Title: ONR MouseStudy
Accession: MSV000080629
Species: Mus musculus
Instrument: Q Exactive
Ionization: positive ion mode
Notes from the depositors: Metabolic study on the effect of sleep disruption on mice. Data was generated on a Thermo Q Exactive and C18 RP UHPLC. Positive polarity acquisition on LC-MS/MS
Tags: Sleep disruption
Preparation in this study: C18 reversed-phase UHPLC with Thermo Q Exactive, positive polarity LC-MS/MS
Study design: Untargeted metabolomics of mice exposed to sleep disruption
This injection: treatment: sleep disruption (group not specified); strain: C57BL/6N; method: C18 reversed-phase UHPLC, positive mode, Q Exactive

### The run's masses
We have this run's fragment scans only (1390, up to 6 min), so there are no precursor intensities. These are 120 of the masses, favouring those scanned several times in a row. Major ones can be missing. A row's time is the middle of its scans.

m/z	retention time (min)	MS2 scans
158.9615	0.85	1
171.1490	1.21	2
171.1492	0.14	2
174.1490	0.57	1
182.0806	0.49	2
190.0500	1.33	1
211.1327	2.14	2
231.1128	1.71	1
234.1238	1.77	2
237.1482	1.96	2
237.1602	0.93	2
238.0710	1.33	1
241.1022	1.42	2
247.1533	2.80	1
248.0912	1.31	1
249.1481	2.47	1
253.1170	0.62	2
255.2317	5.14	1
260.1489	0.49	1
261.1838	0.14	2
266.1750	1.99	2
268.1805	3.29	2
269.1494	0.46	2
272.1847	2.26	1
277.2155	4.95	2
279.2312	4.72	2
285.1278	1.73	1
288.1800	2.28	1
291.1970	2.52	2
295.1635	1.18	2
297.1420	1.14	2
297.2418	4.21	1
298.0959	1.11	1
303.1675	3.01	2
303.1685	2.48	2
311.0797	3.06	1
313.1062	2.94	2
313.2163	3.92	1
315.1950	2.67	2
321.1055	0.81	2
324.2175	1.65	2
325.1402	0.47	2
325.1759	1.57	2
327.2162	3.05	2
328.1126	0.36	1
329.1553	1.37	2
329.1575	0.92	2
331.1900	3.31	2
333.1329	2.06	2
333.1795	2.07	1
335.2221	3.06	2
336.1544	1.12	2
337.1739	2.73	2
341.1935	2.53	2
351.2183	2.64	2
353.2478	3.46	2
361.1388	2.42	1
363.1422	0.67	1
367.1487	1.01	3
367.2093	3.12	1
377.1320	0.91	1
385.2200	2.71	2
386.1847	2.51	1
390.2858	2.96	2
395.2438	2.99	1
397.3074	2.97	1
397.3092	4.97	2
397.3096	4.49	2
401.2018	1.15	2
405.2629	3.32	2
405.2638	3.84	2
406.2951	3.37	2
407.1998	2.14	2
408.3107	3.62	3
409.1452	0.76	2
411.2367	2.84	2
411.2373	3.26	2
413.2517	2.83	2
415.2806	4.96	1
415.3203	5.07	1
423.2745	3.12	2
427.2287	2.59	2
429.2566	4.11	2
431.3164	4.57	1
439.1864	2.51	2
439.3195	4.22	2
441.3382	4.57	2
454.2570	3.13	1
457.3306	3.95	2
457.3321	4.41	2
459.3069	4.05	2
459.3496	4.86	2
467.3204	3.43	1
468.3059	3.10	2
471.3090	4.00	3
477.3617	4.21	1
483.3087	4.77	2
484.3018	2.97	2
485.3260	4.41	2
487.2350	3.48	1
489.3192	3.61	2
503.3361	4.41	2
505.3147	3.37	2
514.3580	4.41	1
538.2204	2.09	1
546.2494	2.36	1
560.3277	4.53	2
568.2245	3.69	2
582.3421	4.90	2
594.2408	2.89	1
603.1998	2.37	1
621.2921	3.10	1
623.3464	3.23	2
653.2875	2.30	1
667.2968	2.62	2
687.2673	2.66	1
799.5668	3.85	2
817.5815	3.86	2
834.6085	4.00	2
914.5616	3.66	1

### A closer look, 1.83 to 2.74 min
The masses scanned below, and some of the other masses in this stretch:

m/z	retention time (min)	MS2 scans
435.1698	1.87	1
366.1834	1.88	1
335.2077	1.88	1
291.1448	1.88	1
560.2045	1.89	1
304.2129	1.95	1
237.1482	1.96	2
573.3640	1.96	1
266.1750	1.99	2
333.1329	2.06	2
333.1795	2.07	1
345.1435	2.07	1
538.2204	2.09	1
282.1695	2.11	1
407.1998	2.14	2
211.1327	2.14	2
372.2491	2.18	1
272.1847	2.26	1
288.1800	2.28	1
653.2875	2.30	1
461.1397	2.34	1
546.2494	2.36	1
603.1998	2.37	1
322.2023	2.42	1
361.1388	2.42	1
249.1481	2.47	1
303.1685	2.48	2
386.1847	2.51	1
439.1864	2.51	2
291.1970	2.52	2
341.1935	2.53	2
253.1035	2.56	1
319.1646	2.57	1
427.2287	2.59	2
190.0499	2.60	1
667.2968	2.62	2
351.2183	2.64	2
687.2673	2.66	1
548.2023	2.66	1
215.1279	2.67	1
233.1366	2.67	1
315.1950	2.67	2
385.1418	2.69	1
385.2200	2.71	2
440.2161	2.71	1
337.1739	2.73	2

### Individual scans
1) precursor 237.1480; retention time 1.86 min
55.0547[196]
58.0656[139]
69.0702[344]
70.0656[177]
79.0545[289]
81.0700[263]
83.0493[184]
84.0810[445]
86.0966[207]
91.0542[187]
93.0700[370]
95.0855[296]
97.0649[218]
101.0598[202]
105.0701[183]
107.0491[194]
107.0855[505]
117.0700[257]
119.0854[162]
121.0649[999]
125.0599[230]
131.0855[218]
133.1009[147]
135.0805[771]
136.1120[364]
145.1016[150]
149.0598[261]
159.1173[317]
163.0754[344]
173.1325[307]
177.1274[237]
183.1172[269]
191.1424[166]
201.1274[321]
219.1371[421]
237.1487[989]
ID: Precursor loses H2O to 219.1371, 2 H2O to 201.1274, 3 H2O to 183.1172, CH2O2 + H2O to 173.1325. By mass alone: 173.1325 C13H17+, 159.1173 C12H15+, 145.1016 C11H13+, 131.0855 C10H11+, 125.0599 C7H9O2+, 119.0854 C9H11+, 117.0700 C9H9+, 107.0855 C8H11+, 105.0701 C8H9+, 95.0855 C7H11+, 93.0700 C7H9+, 91.0542 C7H7+, 86.0966 C5H12N+, 84.0810 C5H10N+, 83.0493 C5H7O+, 81.0700 C6H9+, 79.0545 C6H7+, 70.0656 C4H8N+, 69.0702 C5H9+, 58.0656 C3H8N+, 55.0547 C4H7+. Formula: undetermined. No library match.

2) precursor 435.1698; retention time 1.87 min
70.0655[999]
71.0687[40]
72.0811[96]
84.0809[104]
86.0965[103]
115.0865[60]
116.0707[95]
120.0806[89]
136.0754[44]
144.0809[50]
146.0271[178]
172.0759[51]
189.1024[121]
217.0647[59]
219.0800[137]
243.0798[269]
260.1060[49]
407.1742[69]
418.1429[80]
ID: Candidate ion formulas, none certain: C28H23N2O3+ 0.62; C20H27N4O5S+ 0.36. If right, neutral C28H22N2O3, [M+H]+. Under C28H23N2O3+: assigned product ions: 418.1429 C28H20NO3+, 407.1742 C27H23N2O2+, 260.1060 C18H14NO+, 243.0798 C18H11O+, 219.0800 C16H11O+, 217.0647 C16H9O+, 189.1024 C11H13N2O+, 172.0759 C11H10NO+, 144.0809 C10H10N+, 136.0754 C8H10NO+, 120.0806 C8H10N+, 116.0707 C5H10NO2+, 115.0865 C5H11N2O+, 84.0809 C5H10N+, 72.0811 C4H10N+, 70.0655 C4H8N+. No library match.

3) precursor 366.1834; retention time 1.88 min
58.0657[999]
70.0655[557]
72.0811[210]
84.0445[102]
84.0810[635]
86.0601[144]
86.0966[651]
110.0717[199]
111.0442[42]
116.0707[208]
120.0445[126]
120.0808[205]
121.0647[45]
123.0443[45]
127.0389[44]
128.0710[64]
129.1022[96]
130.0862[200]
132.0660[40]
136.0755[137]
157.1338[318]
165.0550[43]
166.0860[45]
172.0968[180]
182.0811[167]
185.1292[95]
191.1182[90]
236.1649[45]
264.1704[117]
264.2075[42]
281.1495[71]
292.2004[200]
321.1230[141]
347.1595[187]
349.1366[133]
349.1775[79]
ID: By mass alone: 157.1338 C8H17N2O+, 128.0710 C6H10NO2+, 120.0808 C8H10N+, 116.0707 C5H10NO2+, 86.0966 C5H12N+, 86.0601 C4H8NO+, 84.0810 C5H10N+, 84.0445 C4H6NO+, 72.0811 C4H10N+, 70.0655 C4H8N+, 58.0657 C3H8N+. Candidate ion formulas, none certain: C18H28N3O3S+ 0.13. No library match.

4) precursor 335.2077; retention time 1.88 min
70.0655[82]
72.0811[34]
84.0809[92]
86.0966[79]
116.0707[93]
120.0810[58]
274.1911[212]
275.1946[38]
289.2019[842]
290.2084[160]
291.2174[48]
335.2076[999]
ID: Tentative composition C17H27N4O3+. A better scan would help confirm this. (p = 0.79).
Assigned peaks: m/z 335.2076 precursor | m/z 291.2174 C16H27N4O+ (CO2 lost) | m/z 290.2084 C16H26N4O+• | m/z 289.2019 C16H25N4O+ (CH2O2 lost) | m/z 274.1911 C16H24N3O+ (CH3NO2 lost) | m/z 120.0810 C8H10N+ | m/z 116.0707 C5H10NO2+ | m/z 86.0966 C5H12N+ | m/z 84.0809 C5H10N+ | m/z 72.0811 C4H10N+ | m/z 70.0655 C4H8N+

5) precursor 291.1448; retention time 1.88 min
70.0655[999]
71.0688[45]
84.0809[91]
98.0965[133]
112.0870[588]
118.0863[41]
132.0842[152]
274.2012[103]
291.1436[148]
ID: Tentative composition C14H19N4O3+. The call may need more than this one scan. (p = 0.64).
Candidates for C14H18N4O3 [M+H]+, with the chance of each: N=C(N)NCC(O)CC(=O)NC(=O)C=Cc1ccccc1 (in silico) (11%) | other (89%)
Assigned peaks: m/z 291.1436 precursor | m/z 118.0863 C5H12NO2+ | m/z 112.0870 C5H10N3+ | m/z 98.0965 C6H12N+ | m/z 84.0809 C5H10N+ | m/z 70.0655 C4H8N+

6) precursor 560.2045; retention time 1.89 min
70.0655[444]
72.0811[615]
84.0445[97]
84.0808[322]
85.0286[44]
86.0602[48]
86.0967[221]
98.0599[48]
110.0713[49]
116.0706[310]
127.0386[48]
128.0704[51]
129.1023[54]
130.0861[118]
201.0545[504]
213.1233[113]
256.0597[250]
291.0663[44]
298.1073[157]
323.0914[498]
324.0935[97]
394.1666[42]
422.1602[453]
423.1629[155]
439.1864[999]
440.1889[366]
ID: By mass alone: 116.0706 C5H10NO2+, 86.0967 C5H12N+, 84.0808 C5H10N+, 84.0445 C4H6NO+, 72.0811 C4H10N+, 70.0655 C4H8N+. Formula: undetermined. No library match.

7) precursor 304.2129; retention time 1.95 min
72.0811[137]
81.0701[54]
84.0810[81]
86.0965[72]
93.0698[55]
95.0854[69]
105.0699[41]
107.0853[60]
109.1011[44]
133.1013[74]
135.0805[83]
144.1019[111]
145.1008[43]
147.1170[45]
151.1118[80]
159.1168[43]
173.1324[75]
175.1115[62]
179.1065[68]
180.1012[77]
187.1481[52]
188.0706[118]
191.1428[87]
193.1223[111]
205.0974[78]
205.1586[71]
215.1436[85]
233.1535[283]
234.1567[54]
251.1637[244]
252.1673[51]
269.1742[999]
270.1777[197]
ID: C15H30NO5+; most likely C15H26O5 as [M+NH4]+. No structure assigned. (p = 0.98).
Assigned peaks: m/z 269.1742 C15H25O4+ (H2O + NH3 lost) | m/z 251.1637 C15H23O3+ (2 H2O + NH3 lost) | m/z 233.1535 C15H21O2+ | m/z 215.1436 C15H19O+ | m/z 205.1586 C14H21O+ | m/z 193.1223 C12H17O2+ | m/z 191.1428 C13H19O+ | m/z 187.1481 C14H19+ | m/z 175.1115 C12H15O+ | m/z 173.1324 C13H17+ | m/z 159.1168 C12H15+ | m/z 151.1118 C10H15O+ | m/z 147.1170 C11H15+ | m/z 145.1008 C11H13+ | m/z 135.0805 C9H11O+ | m/z 109.1011 C8H13+ | m/z 107.0853 C8H11+ | m/z 105.0699 C8H9+ | m/z 95.0854 C7H11+ | m/z 93.0698 C7H9+ | m/z 81.0701 C6H9+

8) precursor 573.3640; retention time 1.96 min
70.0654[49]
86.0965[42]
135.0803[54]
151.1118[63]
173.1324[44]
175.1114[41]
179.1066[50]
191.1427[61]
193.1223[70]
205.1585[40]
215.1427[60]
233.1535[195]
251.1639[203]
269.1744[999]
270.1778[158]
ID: Comes out with scan 7, and together they fit one molecule, C15H26O5, as [M+NH4]+ there and [2M+H]+ here. The ion is then C30H53O10+.
Assigned peaks: m/z 269.1744 C15H25O4+ | m/z 251.1639 C15H23O3+ | m/z 233.1535 C15H21O2+ | m/z 215.1427 C15H19O+ | m/z 205.1585 C14H21O+ | m/z 193.1223 C12H17O2+ | m/z 191.1427 C13H19O+ | m/z 179.1066 C11H15O2+ | m/z 175.1114 C12H15O+ | m/z 173.1324 C13H17+ | m/z 151.1118 C10H15O+ | m/z 135.0803 C9H11O+

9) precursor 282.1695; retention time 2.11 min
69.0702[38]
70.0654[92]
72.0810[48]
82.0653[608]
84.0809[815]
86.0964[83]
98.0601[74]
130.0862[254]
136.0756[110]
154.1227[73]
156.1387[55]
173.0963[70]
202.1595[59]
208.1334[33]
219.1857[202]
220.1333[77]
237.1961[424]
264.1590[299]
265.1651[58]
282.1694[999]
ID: The ion is C15H24NO4+. (p = 0.99).
Assigned peaks: m/z 282.1694 precursor | m/z 264.1590 C15H22NO3+ (H2O lost) | m/z 220.1333 C13H18NO2+ (C2H6O2 lost) | m/z 208.1334 C12H18NO2+ (C3H6O2 lost) | m/z 202.1595 C14H20N+ (CH4O4 lost) | m/z 173.0963 C12H13O+ | m/z 156.1387 C9H18NO+ | m/z 154.1227 C9H16NO+ | m/z 136.0756 C8H10NO+ | m/z 130.0862 C6H12NO2+ | m/z 98.0601 C5H8NO+ | m/z 86.0964 C5H12N+ | m/z 84.0809 C5H10N+ | m/z 82.0653 C5H8N+ | m/z 72.0810 C4H10N+ | m/z 70.0654 C4H8N+ | m/z 69.0702 C5H9+

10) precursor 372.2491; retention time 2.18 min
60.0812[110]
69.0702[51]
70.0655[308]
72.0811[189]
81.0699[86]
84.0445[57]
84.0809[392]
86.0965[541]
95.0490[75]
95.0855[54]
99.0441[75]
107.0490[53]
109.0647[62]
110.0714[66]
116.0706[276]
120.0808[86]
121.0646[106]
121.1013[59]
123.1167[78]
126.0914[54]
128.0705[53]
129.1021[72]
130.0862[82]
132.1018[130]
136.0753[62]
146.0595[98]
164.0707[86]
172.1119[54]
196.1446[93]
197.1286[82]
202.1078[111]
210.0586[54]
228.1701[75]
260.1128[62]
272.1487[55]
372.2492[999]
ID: By mass alone: 172.1119 C12H14N+, 123.1167 C9H15+, 120.0808 C8H10N+, 116.0706 C5H10NO2+, 95.0855 C7H11+, 86.0965 C5H12N+, 84.0809 C5H10N+, 84.0445 C4H6NO+, 81.0699 C6H9+, 72.0811 C4H10N+, 70.0655 C4H8N+, 69.0702 C5H9+, 60.0812 C3H10N+. Candidate ion formulas, none certain: C18H34N3O5+ 0.37. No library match.

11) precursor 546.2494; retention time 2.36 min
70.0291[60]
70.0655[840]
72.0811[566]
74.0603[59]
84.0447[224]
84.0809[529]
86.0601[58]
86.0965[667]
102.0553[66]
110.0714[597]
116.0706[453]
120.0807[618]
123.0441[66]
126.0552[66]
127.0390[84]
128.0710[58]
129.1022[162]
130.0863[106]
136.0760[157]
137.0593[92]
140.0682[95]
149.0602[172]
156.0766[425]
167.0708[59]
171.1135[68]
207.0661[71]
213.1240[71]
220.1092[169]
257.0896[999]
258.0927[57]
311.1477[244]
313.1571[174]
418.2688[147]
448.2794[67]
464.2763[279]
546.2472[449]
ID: By mass alone: 136.0760 C8H10NO+, 128.0710 C6H10NO2+, 126.0552 C6H8NO2+, 120.0807 C8H10N+, 116.0706 C5H10NO2+, 102.0553 C4H8NO2+, 86.0965 C5H12N+, 86.0601 C4H8NO+, 84.0809 C5H10N+, 84.0447 C4H6NO+, 74.0603 C3H8NO+, 72.0811 C4H10N+, 70.0655 C4H8N+, 70.0291 C3H4NO+. Formula: undetermined. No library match.

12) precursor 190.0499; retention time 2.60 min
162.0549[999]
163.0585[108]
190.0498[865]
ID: C10H8NO3+; most likely C10H7NO3 as [M+H]+. No structure assigned. (p = 1.00).
Candidates for C10H7NO3 [M+H]+, with the chance of each: Kynurenic acid, O=C(O)c1cc(=O)c2ccccc2[nH]1 (41%) | 8-hydroxy-2-quinolinecarboxylic acid, O=C(O)c1ccc2cccc(O)c2n1 (7%) | other (52%)
Assigned peaks: m/z 190.0498 precursor | m/z 162.0549 C9H8NO2+ (CO lost)

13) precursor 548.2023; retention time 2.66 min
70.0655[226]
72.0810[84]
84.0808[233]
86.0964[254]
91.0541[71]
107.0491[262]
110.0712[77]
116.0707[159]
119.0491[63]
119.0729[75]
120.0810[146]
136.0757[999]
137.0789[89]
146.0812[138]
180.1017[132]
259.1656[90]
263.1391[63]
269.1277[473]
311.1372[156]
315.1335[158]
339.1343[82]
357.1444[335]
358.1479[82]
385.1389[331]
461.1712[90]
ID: C29H30N3O8+; most likely C29H29N3O8 as [M+H]+. No structure assigned. (p = 0.98).
Candidates for C29H29N3O8 [M+H]+, with the chance of each: CC(=O)NC1Cc2cccc(c2)Oc2cc(ccc2O)CC(C(=O)O)NC(=O)C(Cc2ccc(O)cc2)NC1=O (36%) | CC(=O)NC1Cc2ccc(cc2)Oc2cc(ccc2O)CC(C(=O)O)N=C(O)C(Cc2ccc(O)cc2)N=C1O (20%) | other (44%)
Assigned peaks: m/z 461.1712 C26H25N2O6+ (C3H5NO2 lost) | m/z 385.1389 C20H21N2O6+ | m/z 357.1444 C19H21N2O5+ | m/z 339.1343 C19H19N2O4+ | m/z 315.1335 C17H19N2O4+ | m/z 311.1372 C18H19N2O3+ | m/z 269.1277 C16H17N2O2+ | m/z 263.1391 C14H19N2O3+ | m/z 180.1017 C10H14NO2+ | m/z 146.0812 C6H12NO3+ | m/z 136.0757 C8H10NO+ | m/z 120.0810 C8H10N+ | m/z 119.0491 C8H7O+ | m/z 116.0707 C5H10NO2+ | m/z 110.0712 C5H8N3+ | m/z 107.0491 C7H7O+ | m/z 91.0541 C7H7+ | m/z 86.0964 C5H12N+ | m/z 84.0808 C5H10N+ | m/z 72.0810 C4H10N+ | m/z 70.0655 C4H8N+

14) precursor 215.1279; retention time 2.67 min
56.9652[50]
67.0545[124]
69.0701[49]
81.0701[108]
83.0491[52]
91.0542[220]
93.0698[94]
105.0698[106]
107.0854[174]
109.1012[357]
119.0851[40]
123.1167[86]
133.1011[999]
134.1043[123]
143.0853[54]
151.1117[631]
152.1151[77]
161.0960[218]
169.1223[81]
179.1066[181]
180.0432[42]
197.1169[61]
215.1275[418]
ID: The ion is C11H19O4+. (p = 1.00).
Assigned peaks: m/z 215.1275 precursor | m/z 197.1169 C11H17O3+ (H2O lost) | m/z 179.1066 C11H15O2+ (2 H2O lost) | m/z 169.1223 C10H17O2+ (CH2O2 lost) | m/z 161.0960 C11H13O+ (3 H2O lost) | m/z 151.1117 C10H15O+ (CH2O2 + H2O lost) | m/z 143.0853 C11H11+ | m/z 123.1167 C9H15+ (C2H4O4 lost) | m/z 119.0851 C9H11+ | m/z 109.1012 C8H13+ | m/z 107.0854 C8H11+ | m/z 105.0698 C8H9+ | m/z 93.0698 C7H9+ | m/z 91.0542 C7H7+ | m/z 83.0491 C5H7O+ | m/z 81.0701 C6H9+ | m/z 69.0701 C5H9+ | m/z 67.0545 C5H7+

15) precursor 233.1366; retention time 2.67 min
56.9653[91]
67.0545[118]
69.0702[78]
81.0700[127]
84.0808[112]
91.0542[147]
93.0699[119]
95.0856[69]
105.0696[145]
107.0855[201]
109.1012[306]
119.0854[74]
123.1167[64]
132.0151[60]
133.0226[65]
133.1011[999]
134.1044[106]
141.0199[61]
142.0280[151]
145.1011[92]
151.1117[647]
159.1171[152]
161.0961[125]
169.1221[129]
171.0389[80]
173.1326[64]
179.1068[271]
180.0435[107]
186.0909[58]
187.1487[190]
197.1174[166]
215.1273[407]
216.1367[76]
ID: Precursor loses H2O to 215.1273. By mass alone: 173.1326 C13H17+, 159.1171 C12H15+, 145.1011 C11H13+, 123.1167 C9H15+, 119.0854 C9H11+, 109.1012 C8H13+, 107.0855 C8H11+, 105.0696 C8H9+, 95.0856 C7H11+, 93.0699 C7H9+, 91.0542 C7H7+, 84.0808 C5H10N+, 81.0700 C6H9+, 69.0702 C5H9+, 67.0545 C5H7+. Formula: undetermined. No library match.

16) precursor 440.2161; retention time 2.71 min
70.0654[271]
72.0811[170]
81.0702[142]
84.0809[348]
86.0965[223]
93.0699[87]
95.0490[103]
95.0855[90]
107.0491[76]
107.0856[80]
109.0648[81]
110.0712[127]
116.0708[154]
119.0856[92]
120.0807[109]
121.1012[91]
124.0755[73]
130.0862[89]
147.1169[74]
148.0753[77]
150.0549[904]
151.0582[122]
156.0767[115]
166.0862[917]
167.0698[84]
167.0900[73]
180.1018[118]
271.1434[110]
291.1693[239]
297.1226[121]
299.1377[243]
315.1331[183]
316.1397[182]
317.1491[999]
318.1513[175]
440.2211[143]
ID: By mass alone: 147.1169 C11H15+, 120.0807 C8H10N+, 119.0856 C9H11+, 116.0708 C5H10NO2+, 107.0856 C8H11+, 95.0855 C7H11+, 93.0699 C7H9+, 86.0965 C5H12N+, 84.0809 C5H10N+, 81.0702 C6H9+, 72.0811 C4H10N+, 70.0654 C4H8N+. Formula: undetermined. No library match.

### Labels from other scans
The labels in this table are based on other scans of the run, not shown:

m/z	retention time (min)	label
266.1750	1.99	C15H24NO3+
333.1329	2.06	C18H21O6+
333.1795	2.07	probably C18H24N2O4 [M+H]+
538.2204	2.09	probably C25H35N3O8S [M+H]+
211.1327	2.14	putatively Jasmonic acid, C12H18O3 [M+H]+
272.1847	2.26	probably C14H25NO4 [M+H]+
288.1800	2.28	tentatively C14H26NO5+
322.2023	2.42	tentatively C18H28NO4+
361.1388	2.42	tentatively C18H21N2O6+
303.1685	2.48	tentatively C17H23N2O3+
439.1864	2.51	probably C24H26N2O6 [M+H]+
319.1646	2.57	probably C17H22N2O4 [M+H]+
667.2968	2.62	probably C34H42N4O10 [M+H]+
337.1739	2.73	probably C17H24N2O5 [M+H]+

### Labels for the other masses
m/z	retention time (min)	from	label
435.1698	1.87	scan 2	unlabelled
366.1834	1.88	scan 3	unlabelled
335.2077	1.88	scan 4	tentatively C17H27N4O3+
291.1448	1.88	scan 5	tentatively C14H19N4O3+
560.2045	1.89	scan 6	unlabelled
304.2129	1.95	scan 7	probably C15H26O5 [M+NH4]+
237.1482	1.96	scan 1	unlabelled
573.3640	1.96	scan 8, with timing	probably [2M+H]+ of the molecule that gives 304.2129 (C15H26O5)
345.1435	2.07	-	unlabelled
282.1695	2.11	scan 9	C15H24NO4+
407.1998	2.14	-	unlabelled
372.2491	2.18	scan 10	unlabelled
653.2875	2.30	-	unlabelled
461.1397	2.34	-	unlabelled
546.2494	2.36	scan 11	unlabelled
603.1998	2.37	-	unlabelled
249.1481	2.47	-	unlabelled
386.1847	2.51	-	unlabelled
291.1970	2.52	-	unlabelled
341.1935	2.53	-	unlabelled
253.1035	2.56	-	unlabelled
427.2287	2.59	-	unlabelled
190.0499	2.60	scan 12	probably C10H7NO3 [M+H]+
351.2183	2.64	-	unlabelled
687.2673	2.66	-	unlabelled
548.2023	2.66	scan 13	probably C29H29N3O8 [M+H]+
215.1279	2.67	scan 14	C11H19O4+
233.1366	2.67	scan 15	unlabelled
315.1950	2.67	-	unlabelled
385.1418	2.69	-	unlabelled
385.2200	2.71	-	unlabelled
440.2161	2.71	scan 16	unlabelled

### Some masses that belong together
- At 1.95 min, 2 masses probably come from one molecule, C15H26O5: 304.2129 [M+NH4]+ and 573.3640 [2M+H]+.